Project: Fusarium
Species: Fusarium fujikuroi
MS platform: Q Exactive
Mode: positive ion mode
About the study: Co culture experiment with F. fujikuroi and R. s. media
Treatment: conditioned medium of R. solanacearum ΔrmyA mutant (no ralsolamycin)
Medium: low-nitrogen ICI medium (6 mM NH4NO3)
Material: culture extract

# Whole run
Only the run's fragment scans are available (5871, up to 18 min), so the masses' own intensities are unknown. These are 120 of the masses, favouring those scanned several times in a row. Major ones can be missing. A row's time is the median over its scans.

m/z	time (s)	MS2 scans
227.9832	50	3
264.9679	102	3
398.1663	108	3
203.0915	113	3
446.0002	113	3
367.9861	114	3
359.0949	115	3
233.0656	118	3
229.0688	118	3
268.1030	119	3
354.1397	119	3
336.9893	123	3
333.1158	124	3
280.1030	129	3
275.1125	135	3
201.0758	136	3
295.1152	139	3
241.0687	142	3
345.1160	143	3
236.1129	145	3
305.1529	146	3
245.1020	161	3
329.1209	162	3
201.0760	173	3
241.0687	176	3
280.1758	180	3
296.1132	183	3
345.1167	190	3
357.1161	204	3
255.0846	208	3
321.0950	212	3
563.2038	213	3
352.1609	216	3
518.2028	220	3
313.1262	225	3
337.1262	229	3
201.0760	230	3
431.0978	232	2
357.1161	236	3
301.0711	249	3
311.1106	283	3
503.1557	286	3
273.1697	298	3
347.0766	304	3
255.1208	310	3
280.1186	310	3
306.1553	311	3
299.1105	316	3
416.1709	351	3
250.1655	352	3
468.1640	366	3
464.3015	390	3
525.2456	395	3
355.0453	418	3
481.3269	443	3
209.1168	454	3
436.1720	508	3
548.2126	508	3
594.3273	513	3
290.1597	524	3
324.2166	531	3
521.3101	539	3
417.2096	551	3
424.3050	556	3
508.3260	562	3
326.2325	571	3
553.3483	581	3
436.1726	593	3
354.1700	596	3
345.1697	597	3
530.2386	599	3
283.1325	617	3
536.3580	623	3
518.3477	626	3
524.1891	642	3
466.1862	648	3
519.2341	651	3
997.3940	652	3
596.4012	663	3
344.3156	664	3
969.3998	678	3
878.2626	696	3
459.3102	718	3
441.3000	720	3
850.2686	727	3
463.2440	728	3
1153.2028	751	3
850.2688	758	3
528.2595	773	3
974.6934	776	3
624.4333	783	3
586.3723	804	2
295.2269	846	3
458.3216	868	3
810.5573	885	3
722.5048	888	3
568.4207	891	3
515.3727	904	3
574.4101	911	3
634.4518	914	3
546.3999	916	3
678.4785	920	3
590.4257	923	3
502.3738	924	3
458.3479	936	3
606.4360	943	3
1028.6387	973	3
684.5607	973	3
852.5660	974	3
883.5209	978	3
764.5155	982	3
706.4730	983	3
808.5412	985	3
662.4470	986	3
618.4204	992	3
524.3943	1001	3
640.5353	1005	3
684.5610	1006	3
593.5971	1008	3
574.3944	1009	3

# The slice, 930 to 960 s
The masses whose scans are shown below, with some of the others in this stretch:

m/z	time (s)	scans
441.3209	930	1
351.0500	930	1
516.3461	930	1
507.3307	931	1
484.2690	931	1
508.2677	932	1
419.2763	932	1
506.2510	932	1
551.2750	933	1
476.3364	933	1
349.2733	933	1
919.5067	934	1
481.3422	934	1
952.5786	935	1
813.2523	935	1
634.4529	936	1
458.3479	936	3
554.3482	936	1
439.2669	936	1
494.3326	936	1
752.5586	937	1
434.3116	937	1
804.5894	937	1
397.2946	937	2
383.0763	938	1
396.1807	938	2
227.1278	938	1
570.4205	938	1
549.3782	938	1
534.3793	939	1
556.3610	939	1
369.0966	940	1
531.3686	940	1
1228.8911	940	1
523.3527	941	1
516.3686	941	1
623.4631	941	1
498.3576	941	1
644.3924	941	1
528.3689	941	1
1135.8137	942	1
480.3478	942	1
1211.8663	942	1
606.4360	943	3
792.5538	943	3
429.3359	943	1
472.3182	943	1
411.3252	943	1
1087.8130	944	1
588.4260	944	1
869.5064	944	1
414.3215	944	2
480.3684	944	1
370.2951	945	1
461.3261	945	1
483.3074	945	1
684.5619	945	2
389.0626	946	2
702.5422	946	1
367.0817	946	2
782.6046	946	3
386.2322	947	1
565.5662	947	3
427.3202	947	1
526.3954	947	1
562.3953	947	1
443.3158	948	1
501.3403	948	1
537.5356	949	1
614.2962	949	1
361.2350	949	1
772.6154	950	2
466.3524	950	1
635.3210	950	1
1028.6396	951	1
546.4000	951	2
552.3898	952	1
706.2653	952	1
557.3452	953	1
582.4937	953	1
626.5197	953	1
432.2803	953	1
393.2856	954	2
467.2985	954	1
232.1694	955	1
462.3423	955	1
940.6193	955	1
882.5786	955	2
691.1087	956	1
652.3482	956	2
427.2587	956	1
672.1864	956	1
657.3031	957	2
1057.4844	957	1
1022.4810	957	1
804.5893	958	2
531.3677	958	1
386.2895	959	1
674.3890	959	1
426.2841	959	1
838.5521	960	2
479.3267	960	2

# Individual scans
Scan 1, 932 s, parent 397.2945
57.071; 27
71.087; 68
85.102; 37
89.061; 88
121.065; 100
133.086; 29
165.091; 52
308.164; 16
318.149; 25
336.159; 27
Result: C23H41O5+; most likely C23H40O5 as [M+H]+. No structure assigned.
Annotated peaks:
  165.091 C10H13O2+
  121.065 C8H9O+
  85.102 C6H13+
  71.087 C5H11+
  57.071 C4H9+
Structure candidates for C23H40O5 [M+H]+, most likely first:
  nonoxynol 4, CCCCCCCCCc1ccc(OCCOCCOCCOCCO)cc1: 47%
  CCCCCCC(C)(C)c1ccc(OCCOCCOCCOCCO)cc1: 5%
  none of these: 48%

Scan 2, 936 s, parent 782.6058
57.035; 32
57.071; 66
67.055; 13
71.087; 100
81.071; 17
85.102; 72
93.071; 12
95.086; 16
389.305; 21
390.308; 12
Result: Tentative composition C45H85NO7P+. Likely class: Glycerophospholipids.
Annotated peaks:
  389.305 C25H41O3+
  95.086 C7H11+
  93.071 C7H9+
  85.102 C6H13+
  81.071 C6H9+
  71.087 C5H11+
  67.055 C5H7+
  57.071 C4H9+
  57.035 C3H5O+

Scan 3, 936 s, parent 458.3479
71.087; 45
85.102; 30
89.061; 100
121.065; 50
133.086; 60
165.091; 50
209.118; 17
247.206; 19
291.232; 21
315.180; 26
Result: [M+NH4]+ of C25H44O6; a weak lead is CCCCCCCCCc1ccc(OCCOCCOCCOCCOCCO)cc1 or something close to it. Likely class: Benzene and substituted derivatives.
Annotated peaks:
  315.180 C16H27O6+
  247.206 C17H27O+
  209.118 C12H17O3+
  165.091 C10H13O2+
  121.065 C8H9O+
  85.102 C6H13+
  71.087 C5H11+
Structure candidates for C25H44O6 [M+NH4]+, most likely first:
  CCCCCCCCCc1ccc(OCCOCCOCCOCCOCCO)cc1: 17%
  CCCCCCC(C)(C)c1ccc(OCCOCCOCCOCCOCCO)cc1: 13%
  none of these: 70%

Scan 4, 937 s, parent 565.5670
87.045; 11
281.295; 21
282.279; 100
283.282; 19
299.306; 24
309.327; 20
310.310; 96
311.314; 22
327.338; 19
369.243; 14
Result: [M+H]+ of C36H72N2O2; probably N-[2-(hexadecanoylamino)ethyl]octadecanamide, CCCCCCCCCCCCCCCCCC(=O)NCCNC(=O)CCCCCCCCCCCCCCC or a near isomer.
Annotated peaks:
  327.338 C20H43N2O+
  309.327 C20H41N2+
  299.306 C18H39N2O+
  282.279 C18H36NO+
  281.295 C18H37N2+
  87.045 C4H7O2+

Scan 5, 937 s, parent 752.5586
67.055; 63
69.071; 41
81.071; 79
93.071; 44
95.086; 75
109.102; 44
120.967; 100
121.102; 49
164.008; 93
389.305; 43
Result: Tentative composition C41H80NNaO7P+. This ion alone may not settle the call.
Annotated peaks:
  389.305 C23H42NaO3+
  164.008 C2H8NNaO4P+
  121.102 C9H13+
  109.102 C8H13+
  95.086 C7H11+
  93.071 C7H9+
  81.071 C6H9+
  69.071 C5H9+
  67.055 C5H7+

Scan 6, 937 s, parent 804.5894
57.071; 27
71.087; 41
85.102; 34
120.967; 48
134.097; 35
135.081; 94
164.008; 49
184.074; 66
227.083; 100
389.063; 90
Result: Tentative composition C45H84NNaO7P+. This ion alone may not settle the call.
Annotated peaks:
  164.008 C2H8NNaO4P+
  135.081 C9H11O+
  134.097 C9H12N+
  85.102 C6H13+
  71.087 C5H11+
  57.071 C4H9+

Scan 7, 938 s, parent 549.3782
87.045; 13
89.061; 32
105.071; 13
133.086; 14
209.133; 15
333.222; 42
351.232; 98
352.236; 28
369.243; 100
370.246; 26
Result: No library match. No formula scored well. Fragments with one fitting formula: 105.071 C8H9+, 89.061 C4H9O2+, 87.045 C4H7O2+. Often a marker: 89.061 (polyethylene glycol unit); isomers are possible.

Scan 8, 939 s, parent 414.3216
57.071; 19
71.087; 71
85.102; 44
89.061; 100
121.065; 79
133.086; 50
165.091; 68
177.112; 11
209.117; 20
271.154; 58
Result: [M+NH4]+ of C23H40O5; a weak lead is nonoxynol 4, CCCCCCCCCc1ccc(OCCOCCOCCOCCO)cc1 or something close to it.
Annotated peaks:
  271.154 C14H23O5+
  209.117 C12H17O3+
  165.091 C10H13O2+
  121.065 C8H9O+
  85.102 C6H13+
  71.087 C5H11+
  57.071 C4H9+

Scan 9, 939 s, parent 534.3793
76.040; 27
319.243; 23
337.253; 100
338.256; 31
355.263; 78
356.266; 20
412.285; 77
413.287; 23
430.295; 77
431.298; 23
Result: Tentative composition C31H52NO6+. Likely class: Steroids and steroid derivatives.
Annotated peaks:
  430.295 C26H40NO4+
  412.285 C23H40O6+•
  355.263 C24H35O2+
  76.040 C2H6NO2+

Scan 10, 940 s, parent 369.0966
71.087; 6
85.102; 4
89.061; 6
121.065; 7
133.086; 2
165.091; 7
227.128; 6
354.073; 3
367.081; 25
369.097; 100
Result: Tentative composition C20H17O7+.

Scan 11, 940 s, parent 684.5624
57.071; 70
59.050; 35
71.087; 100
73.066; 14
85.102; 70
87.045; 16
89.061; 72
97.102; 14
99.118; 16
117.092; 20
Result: C36H78NO10+; most likely C36H74O10 as [M+NH4]+. No structure assigned. Likely class: Organooxygen compounds.
Annotated peaks:
  117.092 C6H13O2+
  99.118 C7H15+
  97.102 C7H13+
  87.045 C4H7O2+
  85.102 C6H13+
  73.066 C4H9O+
  71.087 C5H11+
  59.050 C3H7O+
  57.071 C4H9+
Structure candidates for C36H74O10 [M+NH4]+, most likely first:
  CCCCCCCCCCCCOCC(C)OCC(C)OCC(C)OCC(C)OCC(C)OCC(C)OCCOCCOCCO: 23%
  CCCCCCCCCCCCCCCCCCOCCOCCOCCOCCOCCOCCOCCOCCOCCO: 6%
  CCCCCCCCCCCCCCOCC(C)OCC(C)OCC(C)OCC(C)OCCOCCOCCOCCOCCO: 4%
  none of these: 67%

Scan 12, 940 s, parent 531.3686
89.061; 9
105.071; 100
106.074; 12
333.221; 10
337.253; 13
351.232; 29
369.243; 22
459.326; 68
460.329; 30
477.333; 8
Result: Tentative composition C32H51O6+. This ion alone may not settle the call.
Annotated peaks:
  459.326 C32H43O2+
  369.243 C24H33O3+
  337.253 C24H33O+
  105.071 C8H9+

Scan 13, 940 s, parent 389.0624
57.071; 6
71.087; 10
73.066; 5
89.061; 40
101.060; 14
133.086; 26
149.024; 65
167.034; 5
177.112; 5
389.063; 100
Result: Tentative composition C20H14NaO7+. This ion alone may not settle the call.

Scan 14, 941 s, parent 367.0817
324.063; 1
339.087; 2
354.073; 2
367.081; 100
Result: C20H15O7+; most likely C20H14O7 as [M+H]+. No structure assigned.
Annotated peaks:
  367.081 precursor
  339.087 C19H15O6+ (CO lost)
  324.063 C18H12O6+•
Structure candidates for C20H14O7 [M+H]+, most likely first:
  COc1cc(OC)c2c(=C=O)c3c(OC)cc(C(=O)O)cc3c(=C=O)c2c1: 15%
  none of these: 85%

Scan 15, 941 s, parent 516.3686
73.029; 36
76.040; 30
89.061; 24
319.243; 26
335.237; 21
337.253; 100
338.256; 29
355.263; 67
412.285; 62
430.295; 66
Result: Tentative composition C31H50NO5+. Likely class: Steroids and steroid derivatives.
Annotated peaks:
  430.295 C26H40NO4+ (C5H10O lost)
  412.285 C26H38NO3+
  355.263 C24H35O2+
  337.253 C24H33O+
  76.040 C2H6NO2+
  73.029 C3H5O2+

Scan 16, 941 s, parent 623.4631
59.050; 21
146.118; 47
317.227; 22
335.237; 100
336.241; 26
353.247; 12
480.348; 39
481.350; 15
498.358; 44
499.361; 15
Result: Tentative composition C35H63N2O7+. This ion alone may not settle the call.
Annotated peaks:
  498.358 C28H50O7+•
  480.348 C28H48O6+•
  335.237 C24H31O+
  317.227 C24H29+
  146.118 C7H16NO2+
  59.050 C3H7O+

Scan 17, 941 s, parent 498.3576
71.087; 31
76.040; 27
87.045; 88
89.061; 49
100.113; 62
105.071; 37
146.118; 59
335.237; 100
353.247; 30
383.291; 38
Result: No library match. No formula scored well. Fragments with one fitting formula: 105.071 C8H9+, 100.113 C6H14N+, 89.061 C4H9O2+, 87.045 C4H7O2+, 76.040 C2H6NO2+, 71.087 C5H11+. Often a marker: 89.061 (polyethylene glycol unit); isomers are possible.

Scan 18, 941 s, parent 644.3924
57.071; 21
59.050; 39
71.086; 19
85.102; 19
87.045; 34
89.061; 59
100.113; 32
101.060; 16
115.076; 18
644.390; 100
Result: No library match. No formula scored well. Fragments with one fitting formula: 101.060 C5H9O2+, 100.113 C6H14N+, 89.061 C4H9O2+, 87.045 C4H7O2+, 85.102 C6H13+, 71.086 C5H11+. Often a marker: 89.061 (polyethylene glycol unit); isomers are possible.

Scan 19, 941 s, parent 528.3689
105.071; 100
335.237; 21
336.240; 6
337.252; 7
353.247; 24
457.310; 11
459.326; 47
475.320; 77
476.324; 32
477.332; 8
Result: C32H50NO5+; most likely C32H46O5 as [M+NH4]+. No structure assigned. Likely class: Steroids and steroid derivatives.
Annotated peaks:
  475.320 C32H43O3+ (2 H2O + NH3 lost)
  457.310 C32H41O2+
  353.247 C24H33O2+
  337.252 C24H33O+
  335.237 C24H31O+
  105.071 C8H9+

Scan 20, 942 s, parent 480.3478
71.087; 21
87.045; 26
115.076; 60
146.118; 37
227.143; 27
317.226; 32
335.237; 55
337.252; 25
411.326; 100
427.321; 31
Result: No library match. Tentative formulas, best first: C31H46NO3+ 0.74. If right, neutral C31H45NO3, [M+H]+. If C31H46NO3+: fragments: 427.321 C28H43O3+, 411.326 C28H43O2+, 335.237 C24H31O+, 227.143 C16H19O+, 146.118 C7H16NO2+, 115.076 C6H11O2+, 87.045 C4H7O2+, 71.087 C5H11+.

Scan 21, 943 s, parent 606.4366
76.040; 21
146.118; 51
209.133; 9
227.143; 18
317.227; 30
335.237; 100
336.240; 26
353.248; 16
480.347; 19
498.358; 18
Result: C35H60NO7+; most likely C35H59NO7 as [M+H]+. No structure assigned. Likely class: Steroids and steroid derivatives.
Annotated peaks:
  498.358 C28H50O7+•
  480.347 C28H48O6+•
  317.227 C24H29+
  227.143 C16H19O+
  209.133 C16H17+
  146.118 C7H16NO2+
  76.040 C2H6NO2+

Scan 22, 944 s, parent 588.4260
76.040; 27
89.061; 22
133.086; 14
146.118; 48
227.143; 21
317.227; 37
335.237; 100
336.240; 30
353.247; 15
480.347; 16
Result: Elutes with scan 21, and together they fit one molecule, C35H59NO7, as [M+H]+ there and [M+H-H2O]+ here. So this ion is probably C35H58NO6+.
Annotated peaks:
  480.347 C28H48O6+•
  317.227 C24H29+
  227.143 C16H19O+
  146.118 C7H16NO2+
  76.040 C2H6NO2+

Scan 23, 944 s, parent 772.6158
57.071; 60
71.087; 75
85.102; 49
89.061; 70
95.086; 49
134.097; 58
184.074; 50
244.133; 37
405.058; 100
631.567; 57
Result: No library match. No formula scored well. Fragments with one fitting formula: 134.097 C9H12N+, 95.086 C7H11+, 89.061 C4H9O2+, 85.102 C6H13+. Often a marker: 89.061 (polyethylene glycol unit); isomers are possible.

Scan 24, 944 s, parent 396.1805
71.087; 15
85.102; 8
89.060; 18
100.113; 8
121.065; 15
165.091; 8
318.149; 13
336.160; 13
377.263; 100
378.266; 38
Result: Tentative composition C23H26NO5+. This spectrum alone may not be enough to confirm it. Some main peaks are unassigned, so the spectrum may be mixed.

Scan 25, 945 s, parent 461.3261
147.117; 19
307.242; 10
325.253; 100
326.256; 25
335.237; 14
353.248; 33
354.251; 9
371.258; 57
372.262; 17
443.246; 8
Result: C28H45O5+; most likely C28H44O5 as [M+H]+. No structure assigned. Likely class: Steroids and steroid derivatives.
Annotated peaks:
  371.258 C24H35O3+ (C4H10O2 lost)
  325.253 C23H33O+
  147.117 C11H15+

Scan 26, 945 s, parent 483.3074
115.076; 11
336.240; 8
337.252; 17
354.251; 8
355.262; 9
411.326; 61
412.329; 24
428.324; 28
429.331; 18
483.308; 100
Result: C28H44NaO5+; most likely C28H44O5 as [M+Na]+. No structure assigned. Likely class: Steroids and steroid derivatives. This ion alone may not settle the call.
Annotated peaks:
  483.308 precursor
  355.262 C22H36NaO2+
  337.252 C22H34NaO+
  115.076 C6H11O2+

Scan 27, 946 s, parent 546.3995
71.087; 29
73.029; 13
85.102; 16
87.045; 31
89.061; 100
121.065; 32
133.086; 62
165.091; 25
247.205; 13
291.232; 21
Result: Composition C29H56NO8+; not identified further. Likely class: Benzene and substituted derivatives.
Annotated peaks:
  291.232 C19H31O2+
  165.091 C10H13O2+
  121.065 C8H9O+
  87.045 C4H7O2+
  85.102 C6H13+
  73.029 C3H5O2+
  71.087 C5H11+

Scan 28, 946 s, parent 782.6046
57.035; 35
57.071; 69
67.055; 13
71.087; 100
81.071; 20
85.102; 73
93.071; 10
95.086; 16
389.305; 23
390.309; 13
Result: Tentative composition C45H85NO7P+. Likely class: Glycerophospholipids.
Annotated peaks:
  389.305 C25H41O3+
  95.086 C7H11+
  93.071 C7H9+
  85.102 C6H13+
  81.071 C6H9+
  71.087 C5H11+
  67.055 C5H7+
  57.071 C4H9+
  57.035 C3H5O+

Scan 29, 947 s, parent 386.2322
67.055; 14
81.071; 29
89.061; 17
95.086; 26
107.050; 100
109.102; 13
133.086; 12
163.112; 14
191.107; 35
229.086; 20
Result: C23H32NO4+; most likely C23H28O4 as [M+NH4]+. No structure assigned. Likely class: Benzene and substituted derivatives.
Annotated peaks:
  229.086 C14H13O3+
  191.107 C12H15O2+
  163.112 C11H15O+
  109.102 C8H13+
  107.050 C7H7O+
  95.086 C7H11+
  81.071 C6H9+
  67.055 C5H7+
Structure candidates for C23H28O4 [M+NH4]+, most likely first:
  CC(C)(C)c1cc(C=O)cc(Cc2cc(C=O)cc(C(C)(C)C)c2O)c1O: 10%
  CC(C)(C)c1cc(Cc2cc(C=O)c(O)c(C(C)(C)C)c2)cc(C=O)c1O: 5%
  none of these: 85%

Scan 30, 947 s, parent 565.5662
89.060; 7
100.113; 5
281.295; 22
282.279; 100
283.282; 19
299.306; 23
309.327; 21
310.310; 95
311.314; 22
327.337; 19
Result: Tentative composition C36H73N2O2+. A better scan would help confirm this.

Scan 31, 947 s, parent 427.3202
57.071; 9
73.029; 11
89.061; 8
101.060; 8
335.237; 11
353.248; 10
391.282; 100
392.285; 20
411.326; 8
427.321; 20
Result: Tentative composition C28H43O3+. A better scan would help confirm this. Some main peaks are unassigned, so the spectrum may be mixed.

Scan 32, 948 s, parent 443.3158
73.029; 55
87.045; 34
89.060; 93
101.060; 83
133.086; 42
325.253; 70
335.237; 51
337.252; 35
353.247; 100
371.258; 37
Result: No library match. No formula scored well. Fragments with one fitting formula: 101.060 C5H9O2+, 89.060 C4H9O2+, 87.045 C4H7O2+, 73.029 C3H5O2+. Often a marker: 89.060 (polyethylene glycol unit); isomers are possible.

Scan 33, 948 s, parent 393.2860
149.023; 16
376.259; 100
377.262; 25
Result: Tentative composition C21H37N4O3+.
Annotated peaks:
  376.259 C21H34N3O3+ (NH3 lost)
  149.023 C8H5O3+
Structure candidates for C21H33N3O3 [M+NH4]+, most likely first:
  CC(C)(C)C(=O)Nc1cc(NC(=O)C(C)(C)C)cc(NC(=O)C(C)(C)C)c1: 25%
  none of these: 75%

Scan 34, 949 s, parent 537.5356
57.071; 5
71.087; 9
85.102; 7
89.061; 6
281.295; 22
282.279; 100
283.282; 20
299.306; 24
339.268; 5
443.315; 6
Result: [M+H]+ of C34H68N2O2; a weak lead is N-[2-(hexadecanoylamino)ethyl]hexadecanamide, CCCCCCCCCCCCCCCC(=O)NCCNC(=O)CCCCCCCCCCCCCCC or something close to it. Likely class: Fatty Acyls.
Annotated peaks:
  299.306 C18H39N2O+
  282.279 C18H36NO+
  281.295 C18H37N2+
  85.102 C6H13+
  71.087 C5H11+
  57.071 C4H9+

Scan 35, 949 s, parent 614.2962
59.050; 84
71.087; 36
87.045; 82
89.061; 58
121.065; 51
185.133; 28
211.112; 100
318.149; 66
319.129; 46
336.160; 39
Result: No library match. No formula scored well. Fragments with one fitting formula: 121.065 C8H9O+, 89.061 C4H9O2+, 87.045 C4H7O2+. Often a marker: 89.061 (polyethylene glycol unit); isomers are possible.

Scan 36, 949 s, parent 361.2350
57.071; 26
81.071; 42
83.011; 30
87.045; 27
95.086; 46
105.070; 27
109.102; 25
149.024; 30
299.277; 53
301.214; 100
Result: C20H34NaO4+; most likely C20H34O4 as [M+Na]+. No structure assigned.
Annotated peaks:
  301.214 C18H30NaO2+ (C2H4O2 lost)
  109.102 C8H13+
  105.070 C8H9+
  95.086 C7H11+
  87.045 C4H7O2+
  83.011 C2H4NaO2+
  81.071 C6H9+
  57.071 C4H9+

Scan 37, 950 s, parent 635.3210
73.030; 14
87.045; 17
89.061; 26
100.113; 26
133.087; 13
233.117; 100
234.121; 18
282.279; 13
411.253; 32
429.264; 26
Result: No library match. No formula scored well. Fragments with one fitting formula: 133.087 C6H13O3+, 100.113 C6H14N+, 89.061 C4H9O2+, 87.045 C4H7O2+. Often a marker: 89.061 (polyethylene glycol unit); isomers are possible.

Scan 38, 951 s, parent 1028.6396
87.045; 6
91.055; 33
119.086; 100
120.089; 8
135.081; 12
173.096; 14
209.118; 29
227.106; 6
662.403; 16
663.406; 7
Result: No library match. No formula scored well. Fragments with one fitting formula: 135.081 C9H11O+, 119.086 C9H11+, 91.055 C7H7+, 87.045 C4H7O2+. Often a marker: 91.055 (benzyl or tropylium); isomers are possible.

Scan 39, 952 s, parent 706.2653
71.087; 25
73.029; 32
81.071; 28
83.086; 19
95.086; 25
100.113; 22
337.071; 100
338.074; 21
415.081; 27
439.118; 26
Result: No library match. No formula scored well. Fragments with one fitting formula: 100.113 C6H14N+, 95.086 C7H11+, 83.086 C6H11+, 81.071 C6H9+, 71.087 C5H11+.

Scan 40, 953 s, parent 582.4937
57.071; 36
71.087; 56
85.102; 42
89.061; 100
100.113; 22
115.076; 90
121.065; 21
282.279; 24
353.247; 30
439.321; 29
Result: Tentative composition C31H68NO8+. Likely class: Organooxygen compounds.
Annotated peaks:
  282.279 C18H36NO+
  121.065 C8H9O+
  115.076 C6H11O2+
  85.102 C6H13+
  71.087 C5H11+
  57.071 C4H9+

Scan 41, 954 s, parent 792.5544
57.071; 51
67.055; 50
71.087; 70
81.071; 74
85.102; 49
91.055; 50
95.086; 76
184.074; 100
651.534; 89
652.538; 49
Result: Tentative composition C45H79NO8P+. Likely class: Glycerophospholipids.
Annotated peaks:
  184.074 C5H15NO4P+
  95.086 C7H11+
  91.055 C7H7+
  85.102 C6H13+
  81.071 C6H9+
  71.087 C5H11+
  67.055 C5H7+
  57.071 C4H9+

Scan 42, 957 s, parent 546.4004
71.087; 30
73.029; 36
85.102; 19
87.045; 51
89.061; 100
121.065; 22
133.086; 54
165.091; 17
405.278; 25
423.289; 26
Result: C29H56NO8+; most likely C29H52O8 as [M+NH4]+. No structure assigned. Likely class: Phenol ethers.
Annotated peaks:
  165.091 C10H13O2+
  121.065 C8H9O+
  87.045 C4H7O2+
  85.102 C6H13+
  73.029 C3H5O2+
  71.087 C5H11+
Structure candidates for C29H52O8 [M+NH4]+, most likely first:
  CCCCCCCCCc1ccc(OCCOCCOCCOCCOCCOCCOCCO)cc1: 44%
  CC(C)CCCCCCc1ccc(OCCOCCOCCOCCOCCOCCOCCO)cc1: 9%
  none of these: 47%

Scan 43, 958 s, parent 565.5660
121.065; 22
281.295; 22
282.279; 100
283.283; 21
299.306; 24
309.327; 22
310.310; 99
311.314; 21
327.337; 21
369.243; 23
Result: Composition C36H73N2O2+; not identified further.

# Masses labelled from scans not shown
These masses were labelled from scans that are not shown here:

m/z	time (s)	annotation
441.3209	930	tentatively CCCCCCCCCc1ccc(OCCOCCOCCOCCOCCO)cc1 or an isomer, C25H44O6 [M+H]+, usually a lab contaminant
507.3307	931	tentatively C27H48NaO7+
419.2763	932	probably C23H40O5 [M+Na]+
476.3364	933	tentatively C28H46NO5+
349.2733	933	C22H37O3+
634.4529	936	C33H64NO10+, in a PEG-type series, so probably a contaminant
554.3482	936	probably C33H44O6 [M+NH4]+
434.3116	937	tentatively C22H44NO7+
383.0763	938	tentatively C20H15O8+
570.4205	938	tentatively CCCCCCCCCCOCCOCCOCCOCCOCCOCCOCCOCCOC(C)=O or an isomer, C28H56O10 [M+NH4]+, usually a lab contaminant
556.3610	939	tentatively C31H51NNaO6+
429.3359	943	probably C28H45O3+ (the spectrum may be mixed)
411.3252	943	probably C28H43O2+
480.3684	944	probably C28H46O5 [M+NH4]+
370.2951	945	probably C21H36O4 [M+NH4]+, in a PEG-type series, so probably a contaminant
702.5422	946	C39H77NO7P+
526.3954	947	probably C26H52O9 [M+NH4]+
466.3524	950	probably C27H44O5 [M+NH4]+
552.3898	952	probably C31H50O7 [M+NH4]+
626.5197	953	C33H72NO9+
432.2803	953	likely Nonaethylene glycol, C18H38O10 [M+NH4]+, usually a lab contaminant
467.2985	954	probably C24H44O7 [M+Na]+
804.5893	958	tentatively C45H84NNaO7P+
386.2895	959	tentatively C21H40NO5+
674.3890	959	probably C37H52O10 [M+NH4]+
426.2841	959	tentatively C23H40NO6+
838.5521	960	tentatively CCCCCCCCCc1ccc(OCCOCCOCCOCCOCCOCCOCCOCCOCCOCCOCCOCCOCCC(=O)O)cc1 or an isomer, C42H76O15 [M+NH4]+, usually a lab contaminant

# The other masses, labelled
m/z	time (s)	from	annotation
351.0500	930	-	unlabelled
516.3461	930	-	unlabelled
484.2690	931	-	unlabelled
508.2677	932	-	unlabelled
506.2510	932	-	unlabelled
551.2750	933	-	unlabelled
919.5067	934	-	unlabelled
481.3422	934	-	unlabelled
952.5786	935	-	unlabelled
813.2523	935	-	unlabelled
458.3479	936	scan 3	tentatively CCCCCCCCCc1ccc(OCCOCCOCCOCCOCCO)cc1 or an isomer, C25H44O6 [M+NH4]+, usually a lab contaminant
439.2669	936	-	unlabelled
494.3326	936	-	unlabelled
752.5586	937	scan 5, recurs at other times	tentatively C41H80NNaO7P+ (perhaps background, or a peak's tail)
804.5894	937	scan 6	tentatively C45H84NNaO7P+
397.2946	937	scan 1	probably C23H40O5 [M+H]+
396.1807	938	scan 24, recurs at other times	tentatively C23H26NO5+ (the spectrum may be mixed) (perhaps background, or a peak's tail)
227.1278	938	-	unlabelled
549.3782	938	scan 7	unlabelled
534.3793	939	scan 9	tentatively C31H52NO6+
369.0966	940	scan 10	tentatively C20H17O7+
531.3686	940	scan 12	tentatively C32H51O6+
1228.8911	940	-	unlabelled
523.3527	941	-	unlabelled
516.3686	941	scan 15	tentatively C31H50NO5+
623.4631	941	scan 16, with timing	probably [M+NH4]+ of the molecule that gives 606.4360 (C35H59NO7)
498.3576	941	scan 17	unlabelled
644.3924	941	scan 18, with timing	probably [M+K]+ of the molecule that gives 606.4360 (C35H59NO7)
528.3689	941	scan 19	probably C32H46O5 [M+NH4]+
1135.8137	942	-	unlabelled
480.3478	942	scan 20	unlabelled
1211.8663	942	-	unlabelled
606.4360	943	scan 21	probably C35H59NO7 [M+H]+
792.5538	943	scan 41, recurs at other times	tentatively C45H79NO8P+ (perhaps background, or a peak's tail)
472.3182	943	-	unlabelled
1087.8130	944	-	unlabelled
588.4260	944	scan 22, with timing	probably [M+H-H2O]+ of the molecule that gives 606.4360 (C35H59NO7)
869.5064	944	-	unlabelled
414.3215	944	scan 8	tentatively nonoxynol 4 or an isomer, C23H40O5 [M+NH4]+, usually a lab contaminant
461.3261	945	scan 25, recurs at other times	probably C28H44O5 [M+H]+ (perhaps background, or a peak's tail)
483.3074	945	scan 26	probably C28H44O5 [M+Na]+
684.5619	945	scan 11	probably C36H74O10 [M+NH4]+
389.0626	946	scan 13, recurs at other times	tentatively C20H14NaO7+ (perhaps background, or a peak's tail)
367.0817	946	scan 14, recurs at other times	probably C20H14O7 [M+H]+ (perhaps background, or a peak's tail)
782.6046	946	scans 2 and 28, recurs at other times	tentatively C45H85NO7P+ (perhaps background, or a peak's tail)
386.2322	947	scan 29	probably C23H28O4 [M+NH4]+
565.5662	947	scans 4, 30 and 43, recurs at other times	likely N-[2-(hexadecanoylamino)ethyl]octadecanamide or an isomer, C36H72N2O2 [M+H]+, usually a lab contaminant (perhaps background, or a peak's tail)
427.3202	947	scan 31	tentatively C28H43O3+ (the spectrum may be mixed)
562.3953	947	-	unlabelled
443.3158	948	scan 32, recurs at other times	unlabelled (perhaps background, or a peak's tail)
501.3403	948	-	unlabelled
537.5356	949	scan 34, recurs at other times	tentatively N-[2-(hexadecanoylamino)ethyl]hexadecanamide or an isomer, C34H68N2O2 [M+H]+, usually a lab contaminant (perhaps background, or a peak's tail)
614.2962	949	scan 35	unlabelled
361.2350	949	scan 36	probably C20H34O4 [M+Na]+
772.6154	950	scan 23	unlabelled
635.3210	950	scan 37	unlabelled
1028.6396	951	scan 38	unlabelled
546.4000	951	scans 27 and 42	probably C29H52O8 [M+NH4]+, in a PEG-type series, so probably a contaminant
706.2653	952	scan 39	unlabelled
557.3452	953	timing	probably [M+Na]+ of the molecule that gives 552.3898 (C31H50O7)
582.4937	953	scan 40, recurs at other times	tentatively C31H68NO8+ (perhaps background, or a peak's tail)
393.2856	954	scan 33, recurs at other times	tentatively C21H37N4O3+ (perhaps background, or a peak's tail)
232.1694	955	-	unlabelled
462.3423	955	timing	probably [M+NH4]+ of the molecule that gives 467.2985 (C24H44O7)
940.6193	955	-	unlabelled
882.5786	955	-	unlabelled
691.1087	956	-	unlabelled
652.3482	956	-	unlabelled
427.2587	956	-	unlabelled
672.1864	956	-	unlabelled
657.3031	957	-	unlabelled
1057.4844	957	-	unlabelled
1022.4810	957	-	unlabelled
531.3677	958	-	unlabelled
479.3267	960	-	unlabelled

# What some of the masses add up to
- At 943 s, 4 masses probably come from one molecule, C35H59NO7: 606.4360 [M+H]+, 623.4631 [M+NH4]+, 644.3924 [M+K]+ and 588.4260 [M+H-H2O]+.
- At 952 s, 2 masses probably come from one molecule, C31H50O7: 552.3898 [M+NH4]+ and 557.3452 [M+Na]+.
- At 954 s, 2 masses probably come from one molecule, C24H44O7: 467.2985 [M+Na]+ and 462.3423 [M+NH4]+.